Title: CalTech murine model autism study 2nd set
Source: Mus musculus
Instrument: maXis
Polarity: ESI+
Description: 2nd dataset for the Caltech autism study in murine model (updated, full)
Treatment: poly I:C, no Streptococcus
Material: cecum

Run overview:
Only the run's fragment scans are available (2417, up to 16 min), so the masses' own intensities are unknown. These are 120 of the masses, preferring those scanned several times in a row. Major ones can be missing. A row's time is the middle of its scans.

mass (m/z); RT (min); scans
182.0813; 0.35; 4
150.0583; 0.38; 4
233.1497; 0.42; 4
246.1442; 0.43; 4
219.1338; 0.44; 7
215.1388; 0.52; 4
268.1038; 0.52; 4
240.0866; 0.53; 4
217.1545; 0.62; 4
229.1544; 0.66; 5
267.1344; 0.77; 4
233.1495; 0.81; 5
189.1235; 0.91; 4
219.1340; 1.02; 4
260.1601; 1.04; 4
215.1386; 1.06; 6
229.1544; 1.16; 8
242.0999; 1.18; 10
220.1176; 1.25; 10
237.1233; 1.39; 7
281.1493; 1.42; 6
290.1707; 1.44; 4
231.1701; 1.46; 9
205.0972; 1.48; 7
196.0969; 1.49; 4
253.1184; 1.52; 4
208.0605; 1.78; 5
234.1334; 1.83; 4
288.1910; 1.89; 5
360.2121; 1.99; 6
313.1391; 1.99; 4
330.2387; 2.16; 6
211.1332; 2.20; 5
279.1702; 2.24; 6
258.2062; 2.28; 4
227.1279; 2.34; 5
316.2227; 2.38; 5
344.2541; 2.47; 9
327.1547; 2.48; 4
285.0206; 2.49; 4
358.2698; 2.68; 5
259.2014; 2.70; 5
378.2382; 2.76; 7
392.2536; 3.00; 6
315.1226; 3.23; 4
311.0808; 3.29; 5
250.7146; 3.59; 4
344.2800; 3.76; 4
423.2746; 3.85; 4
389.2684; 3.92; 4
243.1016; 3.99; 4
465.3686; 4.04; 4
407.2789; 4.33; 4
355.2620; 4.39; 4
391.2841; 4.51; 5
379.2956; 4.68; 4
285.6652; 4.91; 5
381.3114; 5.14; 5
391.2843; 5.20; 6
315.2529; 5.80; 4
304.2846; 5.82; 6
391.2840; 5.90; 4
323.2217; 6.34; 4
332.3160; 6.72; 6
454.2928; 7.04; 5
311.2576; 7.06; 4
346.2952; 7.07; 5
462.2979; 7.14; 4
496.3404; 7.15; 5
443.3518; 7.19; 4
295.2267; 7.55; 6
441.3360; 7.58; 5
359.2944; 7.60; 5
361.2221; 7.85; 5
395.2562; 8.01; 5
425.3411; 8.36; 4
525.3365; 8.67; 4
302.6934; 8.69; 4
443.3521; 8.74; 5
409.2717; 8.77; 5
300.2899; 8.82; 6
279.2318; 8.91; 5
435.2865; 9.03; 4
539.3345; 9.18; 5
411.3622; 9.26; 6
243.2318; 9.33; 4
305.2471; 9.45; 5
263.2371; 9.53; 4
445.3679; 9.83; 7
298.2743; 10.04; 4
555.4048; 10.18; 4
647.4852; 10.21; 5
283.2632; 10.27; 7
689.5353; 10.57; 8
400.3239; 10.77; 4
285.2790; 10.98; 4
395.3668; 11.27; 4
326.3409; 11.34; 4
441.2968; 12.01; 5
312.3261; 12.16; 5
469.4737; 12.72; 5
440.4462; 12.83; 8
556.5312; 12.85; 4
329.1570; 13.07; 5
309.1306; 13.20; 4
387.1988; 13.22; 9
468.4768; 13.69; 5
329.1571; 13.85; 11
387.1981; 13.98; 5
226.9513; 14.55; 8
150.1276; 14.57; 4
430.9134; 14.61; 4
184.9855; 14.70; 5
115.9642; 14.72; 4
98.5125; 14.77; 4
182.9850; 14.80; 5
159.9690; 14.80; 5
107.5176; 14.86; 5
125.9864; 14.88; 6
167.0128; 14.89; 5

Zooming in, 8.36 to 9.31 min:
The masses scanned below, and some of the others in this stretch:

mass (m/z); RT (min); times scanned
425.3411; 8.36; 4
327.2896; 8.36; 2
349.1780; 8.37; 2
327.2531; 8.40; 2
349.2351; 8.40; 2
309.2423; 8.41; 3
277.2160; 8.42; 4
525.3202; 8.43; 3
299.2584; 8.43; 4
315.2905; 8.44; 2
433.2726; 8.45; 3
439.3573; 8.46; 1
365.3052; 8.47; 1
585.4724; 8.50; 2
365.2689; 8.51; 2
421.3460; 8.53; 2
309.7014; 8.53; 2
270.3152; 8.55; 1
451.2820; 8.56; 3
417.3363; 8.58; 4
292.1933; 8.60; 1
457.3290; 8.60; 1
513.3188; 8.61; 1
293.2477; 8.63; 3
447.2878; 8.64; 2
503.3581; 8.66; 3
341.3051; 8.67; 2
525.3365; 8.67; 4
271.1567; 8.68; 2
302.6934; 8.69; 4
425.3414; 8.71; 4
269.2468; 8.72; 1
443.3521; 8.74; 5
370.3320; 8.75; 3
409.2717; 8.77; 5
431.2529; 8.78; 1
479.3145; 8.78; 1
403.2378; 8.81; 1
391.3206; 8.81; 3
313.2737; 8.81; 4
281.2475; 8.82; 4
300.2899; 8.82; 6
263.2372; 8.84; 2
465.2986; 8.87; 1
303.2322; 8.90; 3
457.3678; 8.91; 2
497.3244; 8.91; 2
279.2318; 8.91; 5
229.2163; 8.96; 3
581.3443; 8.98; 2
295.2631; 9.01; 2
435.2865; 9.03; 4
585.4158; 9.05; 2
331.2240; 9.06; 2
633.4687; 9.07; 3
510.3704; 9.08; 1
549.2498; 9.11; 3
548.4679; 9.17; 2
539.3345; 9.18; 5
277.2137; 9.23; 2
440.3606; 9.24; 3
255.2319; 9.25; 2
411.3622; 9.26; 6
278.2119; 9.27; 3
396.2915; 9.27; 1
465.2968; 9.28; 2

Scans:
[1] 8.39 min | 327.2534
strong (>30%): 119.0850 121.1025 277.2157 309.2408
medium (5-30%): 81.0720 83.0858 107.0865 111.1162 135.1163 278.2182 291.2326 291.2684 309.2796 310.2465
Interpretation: The ion is C19H35O4+. A better scan would help confirm this.

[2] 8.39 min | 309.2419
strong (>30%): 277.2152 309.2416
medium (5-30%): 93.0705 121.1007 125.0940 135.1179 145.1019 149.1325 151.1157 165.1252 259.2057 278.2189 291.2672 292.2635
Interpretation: The ion is C19H33O3+. Estimated probability 0.97.
Assigned peaks: m/z 93.0705 C7H9+; m/z 121.1007 C9H13+; m/z 145.1019 C11H13+; m/z 149.1325 C11H17+; m/z 259.2057 C18H27O+; m/z 277.2152 C18H29O2+ loss of CH4O; m/z 309.2416 C19H33O3+ (precursor)

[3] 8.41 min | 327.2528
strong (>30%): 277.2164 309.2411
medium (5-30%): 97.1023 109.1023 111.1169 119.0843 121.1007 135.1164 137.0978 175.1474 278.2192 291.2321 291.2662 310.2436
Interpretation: Likely formula C19H34O4 ([M+H]+, ion C19H35O4+). Estimated probability 0.94.
Assigned peaks: m/z 111.1169 C8H15+; m/z 121.1007 C9H13+; m/z 135.1164 C10H15+; m/z 175.1474 C13H19+; m/z 277.2164 C18H29O2+; m/z 291.2321 C19H31O2+ loss of 2 H2O

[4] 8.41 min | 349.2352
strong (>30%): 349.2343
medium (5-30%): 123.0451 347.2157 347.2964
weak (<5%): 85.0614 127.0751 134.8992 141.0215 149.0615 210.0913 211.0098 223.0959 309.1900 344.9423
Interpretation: Elutes with scan 3, and the two masses fit one molecule, C19H34O4, as [M+H]+ there and [M+Na]+ here. So this ion is probably C19H34NaO4+.

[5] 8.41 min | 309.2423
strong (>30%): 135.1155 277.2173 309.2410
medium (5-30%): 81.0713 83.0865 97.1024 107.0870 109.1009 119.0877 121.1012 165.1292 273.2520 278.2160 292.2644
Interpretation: Elutes with scan 3, and the two masses fit one molecule, C19H34O4, as [M+H]+ there and [M+H-H2O]+ here. The ion is then C19H33O3+.

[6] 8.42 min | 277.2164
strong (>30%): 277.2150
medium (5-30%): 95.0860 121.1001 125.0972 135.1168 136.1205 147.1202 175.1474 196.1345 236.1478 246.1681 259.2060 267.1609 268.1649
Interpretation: The ion is C18H29O2+.

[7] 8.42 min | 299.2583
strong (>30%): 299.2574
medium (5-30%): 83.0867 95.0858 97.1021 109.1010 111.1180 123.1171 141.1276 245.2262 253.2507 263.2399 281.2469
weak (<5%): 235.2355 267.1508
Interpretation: The ion is C18H35O3+. A better scan would help confirm this. Estimated probability 0.97.
Assigned peaks: m/z 95.0858 C7H11+; m/z 97.1021 C7H13+; m/z 109.1010 C8H13+; m/z 123.1171 C9H15+; m/z 141.1276 C9H17O+; m/z 245.2262 C18H29+ loss of 3 H2O; m/z 281.2469 C18H33O2+ loss of H2O; m/z 299.2574 C18H35O3+ (precursor)
Structure candidates for C18H34O3 [M+H]+, most likely first: FA 18:1+1O, CCCCCCCCC1OC1CCCCCCCC(=O)O, p=0.19; something else, p=0.81

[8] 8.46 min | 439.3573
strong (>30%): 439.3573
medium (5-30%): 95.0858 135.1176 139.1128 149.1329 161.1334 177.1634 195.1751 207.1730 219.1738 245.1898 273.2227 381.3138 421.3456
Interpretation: The ion is C30H47O2+. Estimated probability 1.00.
Assigned peaks: m/z 95.0858 C7H11+; m/z 135.1176 C10H15+; m/z 149.1329 C11H17+; m/z 161.1334 C12H17+; m/z 177.1634 C13H21+; m/z 195.1751 C13H23O+; m/z 219.1738 C15H23O+; m/z 245.1898 C17H25O+; m/z 381.3138 C27H41O+ loss of C3H6O; m/z 421.3456 C30H45O+ loss of H2O; m/z 439.3573 C30H47O2+ (precursor)

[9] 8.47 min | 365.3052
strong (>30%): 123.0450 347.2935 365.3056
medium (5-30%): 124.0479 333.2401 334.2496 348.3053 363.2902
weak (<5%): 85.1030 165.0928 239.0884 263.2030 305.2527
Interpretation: Likely formula C23H40O3 ([M+H]+, ion C23H41O3+). A better scan would help confirm this. Estimated probability 0.77.
Assigned peaks: m/z 123.0450 C7H7O2+; m/z 347.2935 C23H39O2+ loss of H2O; m/z 365.3056 C23H41O3+ (precursor)

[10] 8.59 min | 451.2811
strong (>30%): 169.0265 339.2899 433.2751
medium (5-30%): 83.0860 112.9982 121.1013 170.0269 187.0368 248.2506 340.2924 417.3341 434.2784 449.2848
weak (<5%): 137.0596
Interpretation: Low-mass fragments fit 121.1013 C9H13+, 83.0860 C6H11+.

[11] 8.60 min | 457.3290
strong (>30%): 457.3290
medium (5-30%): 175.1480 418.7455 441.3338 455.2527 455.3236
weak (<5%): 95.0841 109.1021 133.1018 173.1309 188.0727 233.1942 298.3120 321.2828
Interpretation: Best ion formula, uncertain: C29H45O4+. A better scan would help confirm this.

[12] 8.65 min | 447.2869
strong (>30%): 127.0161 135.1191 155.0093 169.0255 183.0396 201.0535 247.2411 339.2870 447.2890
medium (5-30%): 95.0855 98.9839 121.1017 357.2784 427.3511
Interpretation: Low-mass fragments fit 121.1017 C9H13+, 95.0855 C7H11+.

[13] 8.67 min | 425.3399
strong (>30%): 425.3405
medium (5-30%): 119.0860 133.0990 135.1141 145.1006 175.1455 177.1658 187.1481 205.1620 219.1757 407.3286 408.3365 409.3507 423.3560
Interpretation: The ion is C29H45O2+. A better scan would help confirm this.

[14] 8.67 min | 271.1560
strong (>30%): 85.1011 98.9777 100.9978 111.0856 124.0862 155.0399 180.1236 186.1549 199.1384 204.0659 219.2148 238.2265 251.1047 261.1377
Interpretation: Low-mass fragments fit 85.1011 C6H13+.

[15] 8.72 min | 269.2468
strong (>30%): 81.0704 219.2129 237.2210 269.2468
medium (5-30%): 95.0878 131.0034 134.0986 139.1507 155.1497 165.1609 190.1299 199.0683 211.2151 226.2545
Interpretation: Tentatively the lipid FA 16:1 methyl ester (C17H32O2, [M+H]+).

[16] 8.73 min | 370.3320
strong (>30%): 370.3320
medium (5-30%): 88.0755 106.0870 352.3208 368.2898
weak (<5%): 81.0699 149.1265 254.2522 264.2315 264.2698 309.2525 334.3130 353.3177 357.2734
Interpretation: The ion is C22H44NO3+. Estimated probability 1.00.
Assigned peaks: m/z 81.0699 C6H9+; m/z 88.0755 C4H10NO+; m/z 106.0870 C4H12NO2+; m/z 352.3208 C22H42NO2+ loss of H2O; m/z 370.3320 C22H44NO3+ (precursor)

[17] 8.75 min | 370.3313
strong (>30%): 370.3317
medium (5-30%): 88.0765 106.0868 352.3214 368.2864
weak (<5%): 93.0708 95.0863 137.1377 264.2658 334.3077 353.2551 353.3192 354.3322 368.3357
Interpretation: The ion is C22H44NO3+. Estimated probability 1.00.
Assigned peaks: m/z 88.0765 C4H10NO+; m/z 93.0708 C7H9+; m/z 95.0863 C7H11+; m/z 106.0868 C4H12NO2+; m/z 352.3214 C22H42NO2+ loss of H2O; m/z 370.3317 C22H44NO3+ (precursor)

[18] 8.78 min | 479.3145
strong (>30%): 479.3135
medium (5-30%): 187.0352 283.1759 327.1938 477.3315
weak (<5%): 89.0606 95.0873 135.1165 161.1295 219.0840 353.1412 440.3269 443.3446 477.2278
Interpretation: Low-mass fragments fit 135.1165 C10H15+.

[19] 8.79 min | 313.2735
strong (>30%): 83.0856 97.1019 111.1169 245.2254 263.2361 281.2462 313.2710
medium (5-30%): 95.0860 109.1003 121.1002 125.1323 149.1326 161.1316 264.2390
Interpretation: The ion is C19H37O3+. Estimated probability 1.00.
Assigned peaks: m/z 83.0856 C6H11+; m/z 95.0860 C7H11+; m/z 97.1019 C7H13+; m/z 109.1003 C8H13+; m/z 111.1169 C8H15+; m/z 121.1002 C9H13+; m/z 125.1323 C9H17+; m/z 149.1326 C11H17+; m/z 161.1316 C12H17+; m/z 245.2254 C18H29+; m/z 263.2361 C18H31O+; m/z 313.2710 C19H37O3+ (precursor)

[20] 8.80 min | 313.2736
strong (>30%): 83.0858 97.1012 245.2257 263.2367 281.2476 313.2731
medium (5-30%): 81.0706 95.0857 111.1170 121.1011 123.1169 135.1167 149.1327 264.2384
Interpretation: The ion is C19H37O3+. Estimated probability 1.00.
Assigned peaks: m/z 81.0706 C6H9+; m/z 83.0858 C6H11+; m/z 95.0857 C7H11+; m/z 97.1012 C7H13+; m/z 111.1170 C8H15+; m/z 121.1011 C9H13+; m/z 123.1169 C9H15+; m/z 135.1167 C10H15+; m/z 149.1327 C11H17+; m/z 245.2257 C18H29+; m/z 263.2367 C18H31O+; m/z 281.2476 C18H33O2+ loss of CH4O; m/z 313.2731 C19H37O3+ (precursor)

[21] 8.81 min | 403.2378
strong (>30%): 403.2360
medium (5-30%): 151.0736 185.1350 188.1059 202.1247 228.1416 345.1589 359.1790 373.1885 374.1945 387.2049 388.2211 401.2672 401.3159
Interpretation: The ion at 202.1247 would be the monomer if this is a proton-bound dimer.

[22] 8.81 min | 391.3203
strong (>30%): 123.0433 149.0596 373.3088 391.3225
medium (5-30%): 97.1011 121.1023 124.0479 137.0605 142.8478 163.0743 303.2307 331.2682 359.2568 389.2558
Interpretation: Likely formula C25H42O3 ([M+H]+, ion C25H43O3+). Estimated probability 0.81.
Assigned peaks: m/z 97.1011 C7H13+; m/z 123.0433 C7H7O2+; m/z 137.0605 C8H9O2+; m/z 149.0596 C9H9O2+; m/z 373.3088 C25H41O2+ loss of H2O; m/z 391.3225 C25H43O3+ (precursor)

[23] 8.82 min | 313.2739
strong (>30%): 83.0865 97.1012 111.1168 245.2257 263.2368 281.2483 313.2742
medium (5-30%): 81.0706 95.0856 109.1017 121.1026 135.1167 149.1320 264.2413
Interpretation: The ion is C19H37O3+. Estimated probability 1.00.
Assigned peaks: m/z 81.0706 C6H9+; m/z 83.0865 C6H11+; m/z 95.0856 C7H11+; m/z 97.1012 C7H13+; m/z 109.1017 C8H13+; m/z 111.1168 C8H15+; m/z 135.1167 C10H15+; m/z 149.1320 C11H17+; m/z 245.2257 C18H29+; m/z 263.2368 C18H31O+; m/z 281.2483 C18H33O2+ loss of CH4O; m/z 313.2742 C19H37O3+ (precursor)

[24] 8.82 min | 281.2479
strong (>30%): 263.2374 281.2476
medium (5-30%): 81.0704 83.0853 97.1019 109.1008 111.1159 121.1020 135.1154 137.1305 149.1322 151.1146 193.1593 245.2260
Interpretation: The ion is C18H33O2+. Estimated probability 0.99.
Assigned peaks: m/z 81.0704 C6H9+; m/z 83.0853 C6H11+; m/z 97.1019 C7H13+; m/z 109.1008 C8H13+; m/z 111.1159 C8H15+; m/z 121.1020 C9H13+; m/z 149.1322 C11H17+; m/z 193.1593 C13H21O+ loss of C5H12O; m/z 245.2260 C18H29+ loss of 2 H2O; m/z 263.2374 C18H31O+ loss of H2O; m/z 281.2476 C18H33O2+ (precursor)

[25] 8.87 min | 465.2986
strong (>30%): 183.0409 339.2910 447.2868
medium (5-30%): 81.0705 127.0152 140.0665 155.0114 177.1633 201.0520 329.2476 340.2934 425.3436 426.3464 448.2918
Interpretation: Likely formula C23H45O7P ([M+H]+, ion C23H46O7P+). Estimated probability 0.94.
Assigned peaks: m/z 81.0705 C6H9+; m/z 127.0152 C2H8O4P+; m/z 155.0114 C3H8O5P+; m/z 177.1633 C13H21+; m/z 183.0409 C5H12O5P+; m/z 201.0520 C5H14O6P+; m/z 329.2476 C22H33O2+; m/z 447.2868 C23H44O6P+ loss of H2O
Structure candidates for C23H45O7P [M+H]+, most likely first: CCCCCCCCC=CCCCCCCCC(=O)OCC(O)COP(=O)(O)OCC, p=0.50; CCCCCCCCC=CCCCCCCCC(=O)OCC(O)COP(=O)(OC)OC, p=0.18; something else, p=0.32

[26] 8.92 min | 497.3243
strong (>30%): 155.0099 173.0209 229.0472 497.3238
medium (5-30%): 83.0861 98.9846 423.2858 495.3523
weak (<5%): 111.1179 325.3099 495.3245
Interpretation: Likely the lipid LPG O-18:1 (C24H49O8P, [M+H]+). Estimated probability 0.90.
Assigned peaks: m/z 83.0861 C6H11+; m/z 98.9846 H4O4P+; m/z 155.0099 C3H8O5P+; m/z 173.0209 C3H10O6P+; m/z 229.0472 C6H14O7P+; m/z 325.3099 C21H41O2+; m/z 423.2858 C21H44O6P+ loss of C3H6O2; m/z 497.3238 C24H50O8P+ (precursor)

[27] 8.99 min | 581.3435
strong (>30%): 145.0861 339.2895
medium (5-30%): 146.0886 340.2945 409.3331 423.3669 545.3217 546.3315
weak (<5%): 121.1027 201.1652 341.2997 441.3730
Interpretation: Likely formula C28H53O10P ([M+H]+, ion C28H54O10P+). Estimated probability 0.83.
Assigned peaks: m/z 145.0861 C7H13O3+; m/z 339.2895 C21H39O3+; m/z 545.3217 C28H50O8P+ loss of 2 H2O

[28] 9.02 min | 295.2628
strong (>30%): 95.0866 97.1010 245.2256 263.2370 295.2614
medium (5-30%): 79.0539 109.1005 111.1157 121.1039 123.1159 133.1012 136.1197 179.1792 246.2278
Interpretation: Likely formula C19H34O2 ([M+H]+, ion C19H35O2+). Estimated probability 0.75.
Assigned peaks: m/z 79.0539 C6H7+; m/z 97.1010 C7H13+; m/z 109.1005 C8H13+; m/z 123.1159 C9H15+; m/z 133.1012 C10H13+; m/z 179.1792 C13H23+; m/z 245.2256 C18H29+; m/z 263.2370 C18H31O+ loss of CH4O; m/z 295.2614 C19H35O2+ (precursor)

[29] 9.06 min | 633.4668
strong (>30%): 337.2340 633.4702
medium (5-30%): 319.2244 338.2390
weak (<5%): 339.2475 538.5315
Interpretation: Best ion formula, uncertain: C36H66NaO7+. Estimated probability 0.71.
Assigned peaks: m/z 319.2244 C18H32NaO3+; m/z 337.2340 C18H34NaO4+
Structure candidates for C36H66O7 [M+Na]+, most likely first: CCCCCC=CCC(O)C(O)CCCCCCCC(=O)OC(CCCCCCCC(=O)O)C(O)CC=CCCCCC (in silico), p=0.06; CCCCCC=CCC(O)C(O)CCCCCCCC(=O)OC(CC=CCCCCC)C(O)CCCCCCCC(=O)O (in silico), p=0.03; CCCCCCC(O)CC=CCCCCCCC(O)C(=O)OC(CCCCCCC=CCC(O)CCCCCC)C(=O)O (in silico), p=0.03; something else, p=0.88

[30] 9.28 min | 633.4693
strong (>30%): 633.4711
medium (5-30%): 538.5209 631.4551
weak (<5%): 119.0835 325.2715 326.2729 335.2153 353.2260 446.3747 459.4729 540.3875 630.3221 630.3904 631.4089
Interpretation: Best ion formula, uncertain: C36H66NaO7+. A better scan would help confirm this.

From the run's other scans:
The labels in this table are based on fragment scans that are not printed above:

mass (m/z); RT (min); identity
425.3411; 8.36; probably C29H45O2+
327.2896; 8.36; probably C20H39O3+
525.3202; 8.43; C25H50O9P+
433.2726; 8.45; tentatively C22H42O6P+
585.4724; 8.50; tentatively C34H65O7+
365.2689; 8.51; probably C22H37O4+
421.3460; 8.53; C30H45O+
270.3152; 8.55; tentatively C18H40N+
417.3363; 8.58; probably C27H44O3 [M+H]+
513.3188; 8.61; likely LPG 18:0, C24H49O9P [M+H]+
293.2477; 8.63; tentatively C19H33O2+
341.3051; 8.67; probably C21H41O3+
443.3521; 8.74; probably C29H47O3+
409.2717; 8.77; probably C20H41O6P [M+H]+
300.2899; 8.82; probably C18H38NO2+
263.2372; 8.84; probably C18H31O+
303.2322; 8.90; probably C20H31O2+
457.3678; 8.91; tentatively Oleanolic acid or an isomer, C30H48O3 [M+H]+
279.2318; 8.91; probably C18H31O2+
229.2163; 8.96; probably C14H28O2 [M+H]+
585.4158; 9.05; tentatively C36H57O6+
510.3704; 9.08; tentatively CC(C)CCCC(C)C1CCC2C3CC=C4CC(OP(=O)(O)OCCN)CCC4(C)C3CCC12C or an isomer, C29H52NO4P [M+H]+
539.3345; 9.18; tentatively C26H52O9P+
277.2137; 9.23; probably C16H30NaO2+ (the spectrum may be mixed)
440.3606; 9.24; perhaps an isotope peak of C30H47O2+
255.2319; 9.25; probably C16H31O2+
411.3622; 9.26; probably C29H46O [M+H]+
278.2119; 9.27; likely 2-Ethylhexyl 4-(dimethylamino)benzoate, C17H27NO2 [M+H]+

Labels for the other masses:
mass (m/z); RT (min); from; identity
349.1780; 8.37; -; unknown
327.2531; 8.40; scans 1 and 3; probably C19H34O4 [M+H]+
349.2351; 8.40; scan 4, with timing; probably [M+Na]+ of the molecule that gives 327.2531 (C19H34O4)
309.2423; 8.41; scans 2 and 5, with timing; probably [M+H-H2O]+ of the molecule that gives 327.2531 (C19H34O4)
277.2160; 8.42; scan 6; probably C18H29O2+
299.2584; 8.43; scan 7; probably C18H35O3+
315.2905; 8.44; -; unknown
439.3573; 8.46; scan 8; C30H47O2+
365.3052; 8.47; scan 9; probably C23H40O3 [M+H]+
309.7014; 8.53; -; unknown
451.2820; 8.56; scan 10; unknown
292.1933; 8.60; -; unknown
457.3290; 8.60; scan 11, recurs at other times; tentatively C29H45O4+ (perhaps background, or a peak's tail)
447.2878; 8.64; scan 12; unknown
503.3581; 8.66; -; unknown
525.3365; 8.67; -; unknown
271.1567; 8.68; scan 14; unknown
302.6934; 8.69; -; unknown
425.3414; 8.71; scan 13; probably C29H45O2+
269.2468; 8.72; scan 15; tentatively FA 16:1 methyl ester, C17H32O2 [M+H]+
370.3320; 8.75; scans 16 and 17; C22H44NO3+
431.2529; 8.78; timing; probably [M+Na]+ of the molecule that gives 409.2717 (C20H41O6P)
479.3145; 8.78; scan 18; unknown
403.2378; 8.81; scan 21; unknown
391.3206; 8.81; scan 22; probably C25H42O3 [M+H]+
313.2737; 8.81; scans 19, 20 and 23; C19H37O3+
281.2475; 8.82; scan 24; C18H33O2+
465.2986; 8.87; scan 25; probably C23H45O7P [M+H]+
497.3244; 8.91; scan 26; likely LPG O-18:1, C24H49O8P [M+H]+
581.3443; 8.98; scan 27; probably C28H53O10P [M+H]+
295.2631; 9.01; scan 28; probably C19H34O2 [M+H]+
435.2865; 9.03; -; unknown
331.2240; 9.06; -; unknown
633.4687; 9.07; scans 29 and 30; tentatively C36H66NaO7+
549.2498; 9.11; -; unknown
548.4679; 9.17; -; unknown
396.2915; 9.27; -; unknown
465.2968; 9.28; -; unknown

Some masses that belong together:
- At 8.40 min, 3 masses probably come from one molecule, C19H34O4: 327.2531 [M+H]+, 349.2351 [M+Na]+ and 309.2423 [M+H-H2O]+.
- At 8.77 min, 2 masses probably come from one molecule, C20H41O6P: 409.2717 [M+H]+ and 431.2529 [M+Na]+.